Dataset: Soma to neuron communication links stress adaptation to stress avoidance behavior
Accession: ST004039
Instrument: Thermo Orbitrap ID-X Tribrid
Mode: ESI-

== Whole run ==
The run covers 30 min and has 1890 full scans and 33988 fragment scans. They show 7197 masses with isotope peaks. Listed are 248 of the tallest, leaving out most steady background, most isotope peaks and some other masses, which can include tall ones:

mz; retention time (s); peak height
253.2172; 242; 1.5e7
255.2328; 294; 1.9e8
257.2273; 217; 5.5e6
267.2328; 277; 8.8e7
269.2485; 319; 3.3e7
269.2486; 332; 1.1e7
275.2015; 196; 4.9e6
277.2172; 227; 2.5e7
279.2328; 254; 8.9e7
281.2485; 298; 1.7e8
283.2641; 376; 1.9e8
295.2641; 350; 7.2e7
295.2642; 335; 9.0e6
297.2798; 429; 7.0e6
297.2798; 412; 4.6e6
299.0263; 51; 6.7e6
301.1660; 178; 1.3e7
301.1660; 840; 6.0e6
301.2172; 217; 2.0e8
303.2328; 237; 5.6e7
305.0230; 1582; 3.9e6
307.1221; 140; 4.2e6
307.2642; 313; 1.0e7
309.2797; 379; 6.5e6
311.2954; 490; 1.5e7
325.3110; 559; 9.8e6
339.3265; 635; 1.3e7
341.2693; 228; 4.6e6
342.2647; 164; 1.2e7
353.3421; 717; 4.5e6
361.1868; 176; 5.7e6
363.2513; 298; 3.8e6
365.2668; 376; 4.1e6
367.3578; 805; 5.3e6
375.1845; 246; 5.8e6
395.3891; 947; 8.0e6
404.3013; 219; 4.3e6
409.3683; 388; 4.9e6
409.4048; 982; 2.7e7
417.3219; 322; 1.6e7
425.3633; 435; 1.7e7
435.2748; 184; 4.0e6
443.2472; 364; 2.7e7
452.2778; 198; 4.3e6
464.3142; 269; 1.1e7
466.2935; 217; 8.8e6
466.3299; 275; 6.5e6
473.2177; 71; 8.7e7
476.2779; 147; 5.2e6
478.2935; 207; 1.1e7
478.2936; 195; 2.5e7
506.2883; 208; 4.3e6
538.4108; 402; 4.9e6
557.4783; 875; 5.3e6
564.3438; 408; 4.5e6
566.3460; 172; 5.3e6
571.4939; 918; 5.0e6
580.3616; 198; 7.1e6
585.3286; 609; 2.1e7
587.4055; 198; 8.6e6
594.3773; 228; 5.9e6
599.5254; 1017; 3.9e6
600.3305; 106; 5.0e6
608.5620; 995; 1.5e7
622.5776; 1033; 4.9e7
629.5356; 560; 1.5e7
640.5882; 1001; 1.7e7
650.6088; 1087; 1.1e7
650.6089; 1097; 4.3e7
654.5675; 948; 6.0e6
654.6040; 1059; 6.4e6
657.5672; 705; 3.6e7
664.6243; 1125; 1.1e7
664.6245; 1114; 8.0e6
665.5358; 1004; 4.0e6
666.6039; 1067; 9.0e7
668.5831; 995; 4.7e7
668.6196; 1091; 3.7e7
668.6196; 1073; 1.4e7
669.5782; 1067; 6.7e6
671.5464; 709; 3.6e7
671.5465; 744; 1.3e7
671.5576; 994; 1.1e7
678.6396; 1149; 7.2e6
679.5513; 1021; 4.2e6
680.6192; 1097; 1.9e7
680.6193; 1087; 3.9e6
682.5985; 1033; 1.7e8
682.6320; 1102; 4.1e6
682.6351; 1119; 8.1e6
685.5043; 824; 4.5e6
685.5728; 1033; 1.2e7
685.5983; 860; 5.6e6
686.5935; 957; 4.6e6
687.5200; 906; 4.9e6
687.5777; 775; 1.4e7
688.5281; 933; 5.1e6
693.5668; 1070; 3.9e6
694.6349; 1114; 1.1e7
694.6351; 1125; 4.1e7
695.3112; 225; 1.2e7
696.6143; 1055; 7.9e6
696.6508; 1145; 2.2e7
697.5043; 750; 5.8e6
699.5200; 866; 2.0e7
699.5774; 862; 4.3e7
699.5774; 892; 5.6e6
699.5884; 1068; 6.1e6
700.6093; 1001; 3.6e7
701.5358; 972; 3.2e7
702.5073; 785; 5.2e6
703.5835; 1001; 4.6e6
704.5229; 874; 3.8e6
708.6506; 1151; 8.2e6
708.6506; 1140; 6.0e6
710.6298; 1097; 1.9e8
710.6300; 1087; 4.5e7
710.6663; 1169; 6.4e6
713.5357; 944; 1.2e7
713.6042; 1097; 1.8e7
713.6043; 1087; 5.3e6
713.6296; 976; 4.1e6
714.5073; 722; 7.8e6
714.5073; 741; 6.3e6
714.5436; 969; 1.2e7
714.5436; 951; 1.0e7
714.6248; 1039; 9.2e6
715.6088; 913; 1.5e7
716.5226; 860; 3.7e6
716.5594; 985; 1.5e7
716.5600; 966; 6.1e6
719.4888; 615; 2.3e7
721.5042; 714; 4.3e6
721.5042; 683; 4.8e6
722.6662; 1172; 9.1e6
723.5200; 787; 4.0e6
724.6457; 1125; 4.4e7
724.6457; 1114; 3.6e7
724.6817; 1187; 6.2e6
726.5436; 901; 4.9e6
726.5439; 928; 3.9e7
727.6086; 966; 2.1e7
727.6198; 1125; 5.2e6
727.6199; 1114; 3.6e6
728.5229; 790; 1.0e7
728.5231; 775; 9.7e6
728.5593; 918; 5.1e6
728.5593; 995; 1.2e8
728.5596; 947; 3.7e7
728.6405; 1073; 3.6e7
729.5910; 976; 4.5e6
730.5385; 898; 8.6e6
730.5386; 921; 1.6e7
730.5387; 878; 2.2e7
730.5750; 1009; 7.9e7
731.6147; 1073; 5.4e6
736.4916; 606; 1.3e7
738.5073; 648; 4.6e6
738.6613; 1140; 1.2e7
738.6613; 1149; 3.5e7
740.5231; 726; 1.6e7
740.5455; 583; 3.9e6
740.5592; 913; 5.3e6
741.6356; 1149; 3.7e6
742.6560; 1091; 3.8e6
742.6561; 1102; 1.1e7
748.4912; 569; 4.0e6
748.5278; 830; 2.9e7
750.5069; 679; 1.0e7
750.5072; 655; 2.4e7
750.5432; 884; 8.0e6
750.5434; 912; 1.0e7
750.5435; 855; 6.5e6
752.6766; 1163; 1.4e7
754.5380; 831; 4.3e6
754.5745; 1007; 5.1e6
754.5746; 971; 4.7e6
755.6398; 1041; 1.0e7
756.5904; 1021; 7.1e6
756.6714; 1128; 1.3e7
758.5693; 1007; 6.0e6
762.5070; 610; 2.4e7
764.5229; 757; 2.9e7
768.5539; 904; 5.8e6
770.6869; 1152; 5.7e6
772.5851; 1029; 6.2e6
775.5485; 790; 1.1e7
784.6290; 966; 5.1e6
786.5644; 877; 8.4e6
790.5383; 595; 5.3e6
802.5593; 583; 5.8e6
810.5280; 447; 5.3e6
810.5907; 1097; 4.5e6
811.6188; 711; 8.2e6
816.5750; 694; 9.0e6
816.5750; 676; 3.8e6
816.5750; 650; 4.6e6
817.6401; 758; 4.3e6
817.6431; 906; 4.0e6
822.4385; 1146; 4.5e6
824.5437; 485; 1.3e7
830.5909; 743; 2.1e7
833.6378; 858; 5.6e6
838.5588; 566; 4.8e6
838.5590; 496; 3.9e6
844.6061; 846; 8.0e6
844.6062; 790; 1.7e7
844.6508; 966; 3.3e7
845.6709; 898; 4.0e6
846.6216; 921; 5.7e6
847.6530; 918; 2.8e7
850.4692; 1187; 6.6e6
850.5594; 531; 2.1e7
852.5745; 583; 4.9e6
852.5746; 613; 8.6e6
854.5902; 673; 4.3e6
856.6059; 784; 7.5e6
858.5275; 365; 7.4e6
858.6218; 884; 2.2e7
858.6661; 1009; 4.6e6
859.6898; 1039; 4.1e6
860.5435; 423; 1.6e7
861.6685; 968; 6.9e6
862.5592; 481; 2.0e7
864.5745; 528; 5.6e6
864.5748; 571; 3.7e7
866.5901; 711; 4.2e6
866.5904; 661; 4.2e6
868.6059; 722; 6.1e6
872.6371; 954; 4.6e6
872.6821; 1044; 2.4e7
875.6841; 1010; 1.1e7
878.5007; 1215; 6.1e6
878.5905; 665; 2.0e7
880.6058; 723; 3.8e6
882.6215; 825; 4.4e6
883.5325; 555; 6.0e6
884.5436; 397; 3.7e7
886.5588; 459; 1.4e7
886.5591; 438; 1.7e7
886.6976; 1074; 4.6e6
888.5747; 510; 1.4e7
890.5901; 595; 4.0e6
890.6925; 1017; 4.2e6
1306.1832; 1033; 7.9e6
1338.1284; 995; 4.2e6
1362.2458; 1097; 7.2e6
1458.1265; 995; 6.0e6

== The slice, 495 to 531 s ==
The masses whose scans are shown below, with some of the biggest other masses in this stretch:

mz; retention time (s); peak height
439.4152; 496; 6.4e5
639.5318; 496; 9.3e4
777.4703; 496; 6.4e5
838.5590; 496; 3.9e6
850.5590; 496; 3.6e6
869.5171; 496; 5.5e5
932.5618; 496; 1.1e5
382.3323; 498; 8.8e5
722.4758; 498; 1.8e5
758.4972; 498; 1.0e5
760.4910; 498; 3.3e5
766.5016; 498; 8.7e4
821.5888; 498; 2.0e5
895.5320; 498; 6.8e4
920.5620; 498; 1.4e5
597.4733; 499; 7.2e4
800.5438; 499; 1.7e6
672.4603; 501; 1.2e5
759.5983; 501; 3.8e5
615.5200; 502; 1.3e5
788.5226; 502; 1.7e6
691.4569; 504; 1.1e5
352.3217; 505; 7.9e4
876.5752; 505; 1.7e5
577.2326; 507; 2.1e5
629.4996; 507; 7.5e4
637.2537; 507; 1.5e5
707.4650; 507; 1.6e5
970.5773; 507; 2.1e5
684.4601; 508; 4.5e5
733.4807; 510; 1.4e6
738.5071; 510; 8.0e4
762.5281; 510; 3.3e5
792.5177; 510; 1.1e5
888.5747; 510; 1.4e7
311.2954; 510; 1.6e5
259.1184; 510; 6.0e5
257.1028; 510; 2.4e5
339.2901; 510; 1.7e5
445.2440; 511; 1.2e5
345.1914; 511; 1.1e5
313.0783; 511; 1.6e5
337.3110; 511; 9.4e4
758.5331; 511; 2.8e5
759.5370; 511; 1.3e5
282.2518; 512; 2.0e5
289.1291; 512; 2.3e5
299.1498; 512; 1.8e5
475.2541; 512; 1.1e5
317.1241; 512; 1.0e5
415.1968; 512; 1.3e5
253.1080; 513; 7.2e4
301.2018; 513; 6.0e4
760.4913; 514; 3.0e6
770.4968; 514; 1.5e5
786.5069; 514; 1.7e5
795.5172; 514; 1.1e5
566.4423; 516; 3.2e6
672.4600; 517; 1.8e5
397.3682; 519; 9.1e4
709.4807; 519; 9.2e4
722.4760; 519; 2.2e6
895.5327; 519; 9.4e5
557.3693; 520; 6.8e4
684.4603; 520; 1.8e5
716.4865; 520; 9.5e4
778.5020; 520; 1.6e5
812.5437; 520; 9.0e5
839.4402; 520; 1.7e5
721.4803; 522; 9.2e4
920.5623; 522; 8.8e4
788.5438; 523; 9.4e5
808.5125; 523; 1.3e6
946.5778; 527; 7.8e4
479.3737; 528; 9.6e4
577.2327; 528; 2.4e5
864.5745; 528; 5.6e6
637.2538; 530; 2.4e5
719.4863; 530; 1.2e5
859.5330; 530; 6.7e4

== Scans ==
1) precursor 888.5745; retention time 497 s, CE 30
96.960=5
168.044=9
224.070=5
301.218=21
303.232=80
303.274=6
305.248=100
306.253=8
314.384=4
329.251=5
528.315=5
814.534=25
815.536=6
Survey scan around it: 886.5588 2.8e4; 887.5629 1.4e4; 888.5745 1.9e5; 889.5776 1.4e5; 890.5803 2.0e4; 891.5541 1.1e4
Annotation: Composition C50H83NO10P-; not identified further. Class: Glycerophospholipids.
Peak assignments: 305.248: C20H33O2-; 303.232: C20H31O2-; 301.218: C20H29O2-; 168.044: C4H11NO4P-

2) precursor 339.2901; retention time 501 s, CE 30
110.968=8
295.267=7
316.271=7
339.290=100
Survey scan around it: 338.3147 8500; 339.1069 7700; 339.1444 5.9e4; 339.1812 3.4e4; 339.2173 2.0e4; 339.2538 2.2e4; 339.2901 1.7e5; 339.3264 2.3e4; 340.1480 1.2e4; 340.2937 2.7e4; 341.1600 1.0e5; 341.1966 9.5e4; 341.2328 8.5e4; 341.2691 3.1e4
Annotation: Ion formula probably C21H39O3-.

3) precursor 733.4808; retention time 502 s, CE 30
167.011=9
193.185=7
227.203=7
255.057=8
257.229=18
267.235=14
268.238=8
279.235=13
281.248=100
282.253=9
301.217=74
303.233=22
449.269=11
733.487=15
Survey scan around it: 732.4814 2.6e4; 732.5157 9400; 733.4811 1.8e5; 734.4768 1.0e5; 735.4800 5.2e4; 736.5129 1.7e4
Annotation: Ion C42H70O8P-, likely [M-H]- of C42H71O8P; structure open. Class: Glycerophospholipids.
Ranked candidates for C42H71O8P [M-H]-: CCC=CCC=CCC=CCC=CCC=CCCCC(=O)OC(COC(=O)CCCCCCCC=CCCCCCCCC)COP(=O)(O)OC (47%); CCC=CCC=CCC=CCC=CCC=CCCCC(=O)OCC(COP(=O)(O)OC)OC(=O)CCCCCCCC=CCCCCCCCC (in silico) (4%); none of these (49%)
Peak assignments: 733.487: C42H70O8P- (precursor); 303.233: C20H31O2-; 301.217: C20H29O2-; 281.248: C18H33O2-; 167.011: C4H8O5P-

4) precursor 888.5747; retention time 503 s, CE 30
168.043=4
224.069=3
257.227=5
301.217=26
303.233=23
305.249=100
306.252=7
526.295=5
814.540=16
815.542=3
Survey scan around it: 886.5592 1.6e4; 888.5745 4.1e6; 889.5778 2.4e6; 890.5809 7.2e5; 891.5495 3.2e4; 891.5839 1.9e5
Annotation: PC 40:8, C48H80NO8P, [M+CH3COO]-; phosphatidylcholine by its class-specific fragments. Sum composition; the individual chains are not resolved.
Peak assignments: 814.540: C47H77NO8P-; 526.295: C27H45NO7P-; 305.249: C20H33O2-; 303.233: C20H31O2-; 301.217: C20H29O2-; 257.227: C19H29-; 168.043: C4H11NO4P-

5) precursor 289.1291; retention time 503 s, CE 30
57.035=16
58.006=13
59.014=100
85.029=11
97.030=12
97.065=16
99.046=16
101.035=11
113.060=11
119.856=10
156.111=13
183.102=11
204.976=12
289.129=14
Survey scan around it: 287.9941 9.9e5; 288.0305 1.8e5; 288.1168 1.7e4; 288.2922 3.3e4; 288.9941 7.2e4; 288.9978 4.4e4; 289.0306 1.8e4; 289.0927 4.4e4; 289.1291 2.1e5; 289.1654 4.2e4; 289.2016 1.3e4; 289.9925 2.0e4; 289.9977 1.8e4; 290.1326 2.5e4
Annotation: Ion formula probably C13H21O7-. The spectrum may be mixed.
Peak assignments: 289.129: C13H21O7- (precursor); 183.102: C10H15O3-; 113.060: C6H9O2-; 99.046: C5H7O2-; 97.065: C6H9O-; 97.030: C5H5O2-; 85.029: C4H5O2-; 59.014: C2H3O2-; 57.035: C3H5O-

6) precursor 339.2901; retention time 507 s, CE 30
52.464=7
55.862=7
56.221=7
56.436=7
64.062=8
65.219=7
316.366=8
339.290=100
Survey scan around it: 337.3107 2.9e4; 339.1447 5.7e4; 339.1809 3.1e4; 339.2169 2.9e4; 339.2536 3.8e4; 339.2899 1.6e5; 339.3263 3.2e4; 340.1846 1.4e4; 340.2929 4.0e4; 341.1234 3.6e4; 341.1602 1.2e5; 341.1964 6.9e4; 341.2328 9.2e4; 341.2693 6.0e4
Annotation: Ion formula probably C21H39O3-. This scan alone may not settle the call. The spectrum may be mixed.

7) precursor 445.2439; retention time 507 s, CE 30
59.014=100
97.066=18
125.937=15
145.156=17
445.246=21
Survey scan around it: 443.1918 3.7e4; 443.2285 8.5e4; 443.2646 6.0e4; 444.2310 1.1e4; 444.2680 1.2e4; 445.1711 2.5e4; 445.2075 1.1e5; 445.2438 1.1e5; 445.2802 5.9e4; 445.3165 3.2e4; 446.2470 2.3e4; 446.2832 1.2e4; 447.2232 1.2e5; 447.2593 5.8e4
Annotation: Ion formula probably C22H37O9-. This scan alone may not settle the call. The spectrum may be mixed.
Peak assignments: 445.246: C22H37O9- (precursor); 97.066: C6H9O-; 59.014: C2H3O2-

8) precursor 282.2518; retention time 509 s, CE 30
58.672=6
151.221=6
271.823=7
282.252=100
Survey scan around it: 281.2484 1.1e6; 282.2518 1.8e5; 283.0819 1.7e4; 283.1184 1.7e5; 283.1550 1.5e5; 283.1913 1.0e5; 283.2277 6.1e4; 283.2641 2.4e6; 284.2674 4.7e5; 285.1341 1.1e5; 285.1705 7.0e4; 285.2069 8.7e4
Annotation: Ion formula probably C18H33O2-. What was isolated is the M+1 isotope of that ion.

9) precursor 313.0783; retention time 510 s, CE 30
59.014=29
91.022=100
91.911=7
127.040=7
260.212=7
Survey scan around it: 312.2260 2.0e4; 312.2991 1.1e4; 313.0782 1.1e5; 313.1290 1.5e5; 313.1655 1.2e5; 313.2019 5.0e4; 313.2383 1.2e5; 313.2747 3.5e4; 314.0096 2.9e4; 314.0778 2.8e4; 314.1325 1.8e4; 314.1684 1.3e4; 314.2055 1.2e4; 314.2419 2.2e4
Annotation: Candidate ion formulas, none certain: C11H21O6S2- 0.75. The first would be C11H22O6S2 as [M-H]-. Assuming C11H21O6S2-: assigned product ions: 127.040 C6H7O3-, 91.022 C3H7OS-, 59.014 C2H3O2-. The spectrum may be mixed.

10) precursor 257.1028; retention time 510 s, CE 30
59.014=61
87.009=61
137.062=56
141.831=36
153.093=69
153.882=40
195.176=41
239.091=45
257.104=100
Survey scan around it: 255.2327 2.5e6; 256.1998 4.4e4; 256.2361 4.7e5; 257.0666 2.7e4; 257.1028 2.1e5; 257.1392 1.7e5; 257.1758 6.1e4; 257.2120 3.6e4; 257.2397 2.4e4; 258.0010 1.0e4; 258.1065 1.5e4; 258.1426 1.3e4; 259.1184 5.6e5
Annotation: Composition C12H17O6-; not identified further.
Peak assignments: 257.104: C12H17O6- (precursor); 153.093: C9H13O2-; 137.062: C8H9O2-; 87.009: C3H3O3-; 59.014: C2H3O2-

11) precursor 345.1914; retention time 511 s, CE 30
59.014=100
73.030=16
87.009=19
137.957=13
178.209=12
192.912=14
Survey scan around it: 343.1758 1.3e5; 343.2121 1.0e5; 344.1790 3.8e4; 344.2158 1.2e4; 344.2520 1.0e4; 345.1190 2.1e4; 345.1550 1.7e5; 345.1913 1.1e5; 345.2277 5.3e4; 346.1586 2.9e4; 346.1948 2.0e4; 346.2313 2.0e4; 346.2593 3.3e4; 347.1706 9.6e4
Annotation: Composition C17H29O7-; not identified further.
Peak assignments: 87.009: C3H3O3-; 73.030: C3H5O2-; 59.014: C2H3O2-

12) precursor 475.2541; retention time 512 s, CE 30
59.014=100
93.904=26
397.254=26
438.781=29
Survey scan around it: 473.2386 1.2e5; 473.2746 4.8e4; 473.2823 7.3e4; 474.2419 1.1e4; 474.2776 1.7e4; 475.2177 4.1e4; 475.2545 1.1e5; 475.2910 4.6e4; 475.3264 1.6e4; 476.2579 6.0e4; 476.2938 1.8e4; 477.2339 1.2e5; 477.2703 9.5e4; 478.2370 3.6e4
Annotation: Composition C23H39O10-; not identified further. This scan alone may not settle the call.
Peak assignments: 59.014: C2H3O2-

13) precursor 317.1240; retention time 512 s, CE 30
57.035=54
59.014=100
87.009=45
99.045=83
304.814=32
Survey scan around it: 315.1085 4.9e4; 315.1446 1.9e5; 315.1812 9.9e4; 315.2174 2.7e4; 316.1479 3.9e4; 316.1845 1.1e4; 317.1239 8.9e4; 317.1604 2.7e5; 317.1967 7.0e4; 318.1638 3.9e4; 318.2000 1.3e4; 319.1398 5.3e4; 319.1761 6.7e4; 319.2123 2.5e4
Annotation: Composition C14H21O8-; not identified further. This scan alone may not settle the call. The spectrum may be mixed.
Peak assignments: 99.045: C5H7O2-; 87.009: C3H3O3-; 59.014: C2H3O2-; 57.035: C3H5O-

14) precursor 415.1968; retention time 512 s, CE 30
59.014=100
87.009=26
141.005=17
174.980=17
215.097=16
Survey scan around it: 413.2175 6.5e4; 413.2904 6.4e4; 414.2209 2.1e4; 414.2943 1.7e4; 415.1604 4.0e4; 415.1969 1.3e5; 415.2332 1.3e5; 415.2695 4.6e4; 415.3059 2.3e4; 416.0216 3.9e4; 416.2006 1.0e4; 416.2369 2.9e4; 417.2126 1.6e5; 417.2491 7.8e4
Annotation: Composition C20H31O9-; not identified further. This scan alone may not settle the call. The spectrum may be mixed.
Peak assignments: 87.009: C3H3O3-; 59.014: C2H3O2-

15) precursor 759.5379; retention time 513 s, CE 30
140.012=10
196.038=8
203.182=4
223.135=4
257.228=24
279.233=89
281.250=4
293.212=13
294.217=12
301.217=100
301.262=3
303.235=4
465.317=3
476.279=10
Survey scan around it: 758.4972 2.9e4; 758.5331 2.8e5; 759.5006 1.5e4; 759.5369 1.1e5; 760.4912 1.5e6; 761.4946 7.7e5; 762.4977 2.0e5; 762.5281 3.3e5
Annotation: Tentatively the lipid PE 36:2;O (C41H78NO9P, [M-H]-). What was isolated is the M+1 isotope of that ion.

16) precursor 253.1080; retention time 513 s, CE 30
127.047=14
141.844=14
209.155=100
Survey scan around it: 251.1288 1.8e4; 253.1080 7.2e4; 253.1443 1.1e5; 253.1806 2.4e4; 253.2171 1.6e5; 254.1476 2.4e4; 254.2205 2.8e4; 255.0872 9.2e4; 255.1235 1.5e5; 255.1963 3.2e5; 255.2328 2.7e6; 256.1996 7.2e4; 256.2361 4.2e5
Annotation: Ion formula probably C13H17O5-. Another ion of the same compound would help confirm this. The spectrum may be mixed.

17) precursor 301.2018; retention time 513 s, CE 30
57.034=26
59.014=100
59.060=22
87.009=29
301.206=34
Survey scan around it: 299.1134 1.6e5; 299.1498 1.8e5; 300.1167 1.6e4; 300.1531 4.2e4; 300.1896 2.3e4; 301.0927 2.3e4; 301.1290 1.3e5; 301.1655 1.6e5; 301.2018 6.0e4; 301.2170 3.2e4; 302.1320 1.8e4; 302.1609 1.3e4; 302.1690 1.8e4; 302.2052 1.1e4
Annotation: Composition C16H29O5-; not identified further.
Peak assignments: 87.009: C3H3O3-; 59.014: C2H3O2-; 57.034: C3H5O-

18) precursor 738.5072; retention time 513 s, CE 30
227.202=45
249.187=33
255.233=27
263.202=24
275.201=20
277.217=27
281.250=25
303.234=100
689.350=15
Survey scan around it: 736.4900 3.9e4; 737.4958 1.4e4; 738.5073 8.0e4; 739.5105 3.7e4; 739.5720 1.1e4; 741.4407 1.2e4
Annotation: Ion C41H73NO8P-, likely [M-H]- of C41H74NO8P; structure open. Class: Glycerophospholipids.
Peak assignments: 303.234: C20H31O2-; 277.217: C18H29O2-; 275.201: C18H27O2-; 263.202: C17H27O2-; 255.233: C16H31O2-; 227.202: C14H27O2-

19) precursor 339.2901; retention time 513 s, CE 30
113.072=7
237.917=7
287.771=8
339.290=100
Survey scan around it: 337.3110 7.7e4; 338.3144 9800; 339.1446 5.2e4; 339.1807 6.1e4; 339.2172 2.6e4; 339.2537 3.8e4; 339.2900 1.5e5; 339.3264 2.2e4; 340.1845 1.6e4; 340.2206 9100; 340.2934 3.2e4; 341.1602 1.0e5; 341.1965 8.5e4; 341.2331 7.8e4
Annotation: Ion formula probably C21H39O3-. The spectrum may be mixed.

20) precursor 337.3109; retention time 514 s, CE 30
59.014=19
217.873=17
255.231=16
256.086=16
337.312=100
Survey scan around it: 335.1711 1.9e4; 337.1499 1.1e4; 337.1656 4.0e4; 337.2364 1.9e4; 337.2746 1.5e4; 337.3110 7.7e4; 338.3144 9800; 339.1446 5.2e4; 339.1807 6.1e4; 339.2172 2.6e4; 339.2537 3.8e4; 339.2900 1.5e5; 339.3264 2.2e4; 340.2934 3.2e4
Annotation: Ion formula probably C22H41O2-. The spectrum may be mixed.

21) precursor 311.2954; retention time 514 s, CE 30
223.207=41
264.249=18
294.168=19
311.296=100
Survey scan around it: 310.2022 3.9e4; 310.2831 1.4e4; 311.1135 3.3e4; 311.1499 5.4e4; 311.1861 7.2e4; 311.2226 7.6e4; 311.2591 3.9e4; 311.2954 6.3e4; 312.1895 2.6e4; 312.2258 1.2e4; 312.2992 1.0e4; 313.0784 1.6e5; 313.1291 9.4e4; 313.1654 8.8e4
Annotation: Composition C20H39O2-; not identified further. Class: Prenol lipids.
Peak assignments: 311.296: C20H39O2- (precursor); 223.207: C15H27O-

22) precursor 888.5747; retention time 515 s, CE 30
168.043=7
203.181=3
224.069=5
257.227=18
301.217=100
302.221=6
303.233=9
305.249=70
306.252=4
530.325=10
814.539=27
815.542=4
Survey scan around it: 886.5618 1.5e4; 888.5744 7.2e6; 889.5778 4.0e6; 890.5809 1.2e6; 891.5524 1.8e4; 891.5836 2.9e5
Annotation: phosphatidylcholine; PC 20:3_20:5; C48H80NO8P; [M+CH3COO]-. Double-bond positions are not determined.
Peak assignments: 814.539: C47H77NO8P-; 530.325: C27H49NO7P-; 305.249: C20H33O2-; 303.233: C20H31O2-; 301.217: C20H29O2-; 257.227: C19H29-; 224.069: C7H15NO5P-; 168.043: C4H11NO4P-

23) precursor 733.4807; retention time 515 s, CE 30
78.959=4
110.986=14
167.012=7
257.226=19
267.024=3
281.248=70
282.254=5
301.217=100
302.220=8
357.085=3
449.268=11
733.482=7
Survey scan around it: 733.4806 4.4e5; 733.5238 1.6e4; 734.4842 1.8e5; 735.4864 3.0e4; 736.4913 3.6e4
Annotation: Ion C42H70O8P-, likely [M-H]- of C42H71O8P; structure open. Class: Glycerophospholipids.
Ranked candidates for C42H71O8P [M-H]-: CCC=CCC=CCC=CCC=CCC=CCCCC(=O)OC(COC(=O)CCCCCCCC=CCCCCCCCC)COP(=O)(O)OC (47%); CCC=CCC=CCC=CCC=CCC=CCCCC(=O)OCC(COP(=O)(O)OC)OC(=O)CCCCCCCC=CCCCCCCCC (in silico) (4%); none of these (49%)
Peak assignments: 733.482: C42H70O8P- (precursor); 449.268: C22H42O7P-; 301.217: C20H29O2-; 281.248: C18H33O2-; 257.226: C19H29-; 167.012: C4H8O5P-; 110.986: CH4O4P-

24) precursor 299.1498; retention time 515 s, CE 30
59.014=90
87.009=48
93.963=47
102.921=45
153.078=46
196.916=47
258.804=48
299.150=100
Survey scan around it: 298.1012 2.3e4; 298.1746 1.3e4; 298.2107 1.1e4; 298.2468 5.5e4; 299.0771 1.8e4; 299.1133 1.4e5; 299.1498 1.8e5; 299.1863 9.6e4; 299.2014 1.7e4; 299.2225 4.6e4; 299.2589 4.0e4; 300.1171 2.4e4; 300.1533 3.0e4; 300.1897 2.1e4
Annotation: Ion formula probably C15H23O6-. This scan alone may not settle the call. The spectrum may be mixed.

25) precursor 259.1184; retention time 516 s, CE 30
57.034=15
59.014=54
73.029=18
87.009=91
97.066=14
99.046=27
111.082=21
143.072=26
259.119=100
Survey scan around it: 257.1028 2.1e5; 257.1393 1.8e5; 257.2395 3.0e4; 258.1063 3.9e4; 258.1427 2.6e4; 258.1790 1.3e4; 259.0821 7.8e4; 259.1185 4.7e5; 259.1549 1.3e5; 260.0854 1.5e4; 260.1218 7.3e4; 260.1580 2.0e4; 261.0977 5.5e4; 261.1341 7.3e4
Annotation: Composition C12H19O6-; not identified further.
Peak assignments: 259.119: C12H19O6- (precursor); 143.072: C7H11O3-; 111.082: C7H11O-; 99.046: C5H7O2-; 97.066: C6H9O-; 87.009: C3H3O3-; 73.029: C3H5O2-; 59.014: C2H3O2-; 57.034: C3H5O-

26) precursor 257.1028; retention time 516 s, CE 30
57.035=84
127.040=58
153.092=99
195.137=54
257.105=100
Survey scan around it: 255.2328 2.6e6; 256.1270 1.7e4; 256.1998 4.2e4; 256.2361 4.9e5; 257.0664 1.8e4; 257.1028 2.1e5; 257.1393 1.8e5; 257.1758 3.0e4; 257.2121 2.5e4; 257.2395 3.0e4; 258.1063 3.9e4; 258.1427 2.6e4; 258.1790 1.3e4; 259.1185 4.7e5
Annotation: Composition C12H17O6-; not identified further.
Peak assignments: 257.105: C12H17O6- (precursor); 153.092: C9H13O2-; 127.040: C6H7O3-; 57.035: C3H5O-

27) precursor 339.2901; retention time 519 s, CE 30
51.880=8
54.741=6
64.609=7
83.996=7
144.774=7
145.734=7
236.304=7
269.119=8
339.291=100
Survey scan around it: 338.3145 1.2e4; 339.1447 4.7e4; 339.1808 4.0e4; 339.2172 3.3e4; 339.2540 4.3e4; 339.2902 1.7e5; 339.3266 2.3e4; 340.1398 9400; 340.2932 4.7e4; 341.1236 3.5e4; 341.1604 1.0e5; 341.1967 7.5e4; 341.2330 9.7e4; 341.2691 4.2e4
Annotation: Ion formula probably C21H39O3-. This scan alone may not settle the call. The spectrum may be mixed.

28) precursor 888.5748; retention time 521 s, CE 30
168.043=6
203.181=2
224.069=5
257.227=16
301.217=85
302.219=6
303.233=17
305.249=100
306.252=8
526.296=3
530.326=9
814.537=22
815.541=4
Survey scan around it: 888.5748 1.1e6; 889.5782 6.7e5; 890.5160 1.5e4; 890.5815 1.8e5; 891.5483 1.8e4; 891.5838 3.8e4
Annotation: phosphatidylcholine; PC 20:3_20:5; C48H80NO8P; [M+CH3COO]-. Chain lengths come from the fragments; sn-positions and double-bond positions are open.
Peak assignments: 814.537: C47H77NO8P-; 530.326: C27H49NO7P-; 305.249: C20H33O2-; 303.233: C20H31O2-; 301.217: C20H29O2-; 257.227: C19H29-; 224.069: C7H15NO5P-; 168.043: C4H11NO4P-

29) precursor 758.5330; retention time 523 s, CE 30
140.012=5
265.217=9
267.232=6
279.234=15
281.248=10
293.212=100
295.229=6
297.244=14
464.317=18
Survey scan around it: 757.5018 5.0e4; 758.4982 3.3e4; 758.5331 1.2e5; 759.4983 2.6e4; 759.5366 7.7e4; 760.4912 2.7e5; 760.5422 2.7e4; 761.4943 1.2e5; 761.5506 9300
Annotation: Ion C41H77NO9P-, likely [M-H]- of C41H78NO9P; structure open. Class: Glycerophospholipids.
Peak assignments: 297.244: C18H33O3-; 293.212: C18H29O3-; 281.248: C18H33O2-; 267.232: C17H31O2-; 265.217: C17H29O2-; 140.012: C2H7NO4P-

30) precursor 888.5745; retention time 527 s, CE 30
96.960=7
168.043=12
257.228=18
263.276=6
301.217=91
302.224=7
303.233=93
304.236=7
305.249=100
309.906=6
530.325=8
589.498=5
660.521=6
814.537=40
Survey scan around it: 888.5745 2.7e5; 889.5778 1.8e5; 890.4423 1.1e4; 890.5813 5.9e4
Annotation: Level 3: PC 40:8 | C48H80NO8P | [M+CH3COO]-.
Peak assignments: 814.537: C47H77NO8P-; 660.521: C40H70NO6-; 530.325: C27H49NO7P-; 305.249: C20H33O2-; 303.233: C20H31O2-; 301.217: C20H29O2-; 257.228: C19H29-; 168.043: C4H11NO4P-

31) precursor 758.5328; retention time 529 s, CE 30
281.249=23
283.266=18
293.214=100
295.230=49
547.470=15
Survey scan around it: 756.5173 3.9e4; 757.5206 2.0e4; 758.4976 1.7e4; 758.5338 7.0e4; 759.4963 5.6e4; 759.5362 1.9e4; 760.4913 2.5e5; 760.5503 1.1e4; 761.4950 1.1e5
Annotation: Composition C41H77NO9P-; not identified further.

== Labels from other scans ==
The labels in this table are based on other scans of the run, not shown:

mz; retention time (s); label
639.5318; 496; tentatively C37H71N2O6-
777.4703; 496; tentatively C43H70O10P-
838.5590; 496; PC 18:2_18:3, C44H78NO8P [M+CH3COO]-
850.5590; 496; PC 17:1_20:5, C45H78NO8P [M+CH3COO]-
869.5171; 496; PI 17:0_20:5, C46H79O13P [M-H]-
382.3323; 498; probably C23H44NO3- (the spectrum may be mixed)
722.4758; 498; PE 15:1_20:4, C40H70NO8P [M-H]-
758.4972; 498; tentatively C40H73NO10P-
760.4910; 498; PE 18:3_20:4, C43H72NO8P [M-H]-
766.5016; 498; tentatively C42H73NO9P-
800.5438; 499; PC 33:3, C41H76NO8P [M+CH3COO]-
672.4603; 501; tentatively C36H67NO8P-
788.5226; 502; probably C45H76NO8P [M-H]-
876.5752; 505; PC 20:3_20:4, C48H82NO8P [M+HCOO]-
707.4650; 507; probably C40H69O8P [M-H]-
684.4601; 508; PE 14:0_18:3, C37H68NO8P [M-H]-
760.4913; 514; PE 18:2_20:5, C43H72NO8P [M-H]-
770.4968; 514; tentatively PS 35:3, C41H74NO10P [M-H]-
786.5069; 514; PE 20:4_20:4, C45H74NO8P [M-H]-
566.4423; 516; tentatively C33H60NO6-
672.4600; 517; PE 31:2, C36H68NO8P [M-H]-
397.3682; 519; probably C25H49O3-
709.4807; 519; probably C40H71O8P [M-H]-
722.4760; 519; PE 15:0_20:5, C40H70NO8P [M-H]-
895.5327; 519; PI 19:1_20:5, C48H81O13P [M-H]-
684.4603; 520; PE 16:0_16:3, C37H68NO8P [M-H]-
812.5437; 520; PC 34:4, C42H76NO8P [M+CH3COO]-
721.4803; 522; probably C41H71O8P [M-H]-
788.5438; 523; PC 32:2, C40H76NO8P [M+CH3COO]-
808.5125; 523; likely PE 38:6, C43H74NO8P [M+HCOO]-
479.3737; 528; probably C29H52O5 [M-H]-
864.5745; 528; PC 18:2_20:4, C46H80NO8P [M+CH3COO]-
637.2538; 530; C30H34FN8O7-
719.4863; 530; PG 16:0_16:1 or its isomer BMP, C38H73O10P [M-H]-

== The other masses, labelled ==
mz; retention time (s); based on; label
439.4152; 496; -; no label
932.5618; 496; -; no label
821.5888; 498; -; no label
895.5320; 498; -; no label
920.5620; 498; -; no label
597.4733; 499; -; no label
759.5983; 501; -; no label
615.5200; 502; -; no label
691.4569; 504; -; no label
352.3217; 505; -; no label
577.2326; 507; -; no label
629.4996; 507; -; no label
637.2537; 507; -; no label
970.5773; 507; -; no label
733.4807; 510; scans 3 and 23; probably C42H71O8P [M-H]-
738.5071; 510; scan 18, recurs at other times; probably C41H74NO8P [M-H]- (perhaps background, or a peak's tail)
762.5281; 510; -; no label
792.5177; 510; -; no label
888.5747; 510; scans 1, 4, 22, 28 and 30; PC 40:8, C48H80NO8P [M+CH3COO]-
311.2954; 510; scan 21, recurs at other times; C20H39O2- (perhaps background, or a peak's tail)
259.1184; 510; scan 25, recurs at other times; C12H19O6- (perhaps background, or a peak's tail)
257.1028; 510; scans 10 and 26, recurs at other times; C12H17O6- (perhaps background, or a peak's tail)
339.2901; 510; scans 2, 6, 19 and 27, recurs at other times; tentatively C21H39O3- (perhaps background, or a peak's tail)
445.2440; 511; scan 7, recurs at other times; tentatively C22H37O9- (the spectrum may be mixed) (perhaps background, or a peak's tail)
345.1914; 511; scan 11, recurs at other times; C17H29O7- (perhaps background, or a peak's tail)
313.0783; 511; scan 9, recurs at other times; no label (perhaps background, or a peak's tail)
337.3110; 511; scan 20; tentatively C22H41O2- (the spectrum may be mixed)
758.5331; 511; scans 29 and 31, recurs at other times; probably C41H78NO9P [M-H]- (perhaps background, or a peak's tail)
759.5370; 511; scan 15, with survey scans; probably an isotope peak of 758.5331
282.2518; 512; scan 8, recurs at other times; perhaps an isotope peak of C18H33O2- (perhaps background, or a peak's tail)
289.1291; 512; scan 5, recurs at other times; tentatively C13H21O7- (the spectrum may be mixed) (perhaps background, or a peak's tail)
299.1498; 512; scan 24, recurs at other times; tentatively C15H23O6- (the spectrum may be mixed) (perhaps background, or a peak's tail)
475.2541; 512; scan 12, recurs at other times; probably C23H39O10- (perhaps background, or a peak's tail)
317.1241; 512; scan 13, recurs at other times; probably C14H21O8- (the spectrum may be mixed) (perhaps background, or a peak's tail)
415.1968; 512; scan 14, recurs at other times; probably C20H31O9- (the spectrum may be mixed) (perhaps background, or a peak's tail)
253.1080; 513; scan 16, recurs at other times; tentatively C13H17O5- (the spectrum may be mixed) (perhaps background, or a peak's tail)
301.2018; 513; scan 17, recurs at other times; C16H29O5- (perhaps background, or a peak's tail)
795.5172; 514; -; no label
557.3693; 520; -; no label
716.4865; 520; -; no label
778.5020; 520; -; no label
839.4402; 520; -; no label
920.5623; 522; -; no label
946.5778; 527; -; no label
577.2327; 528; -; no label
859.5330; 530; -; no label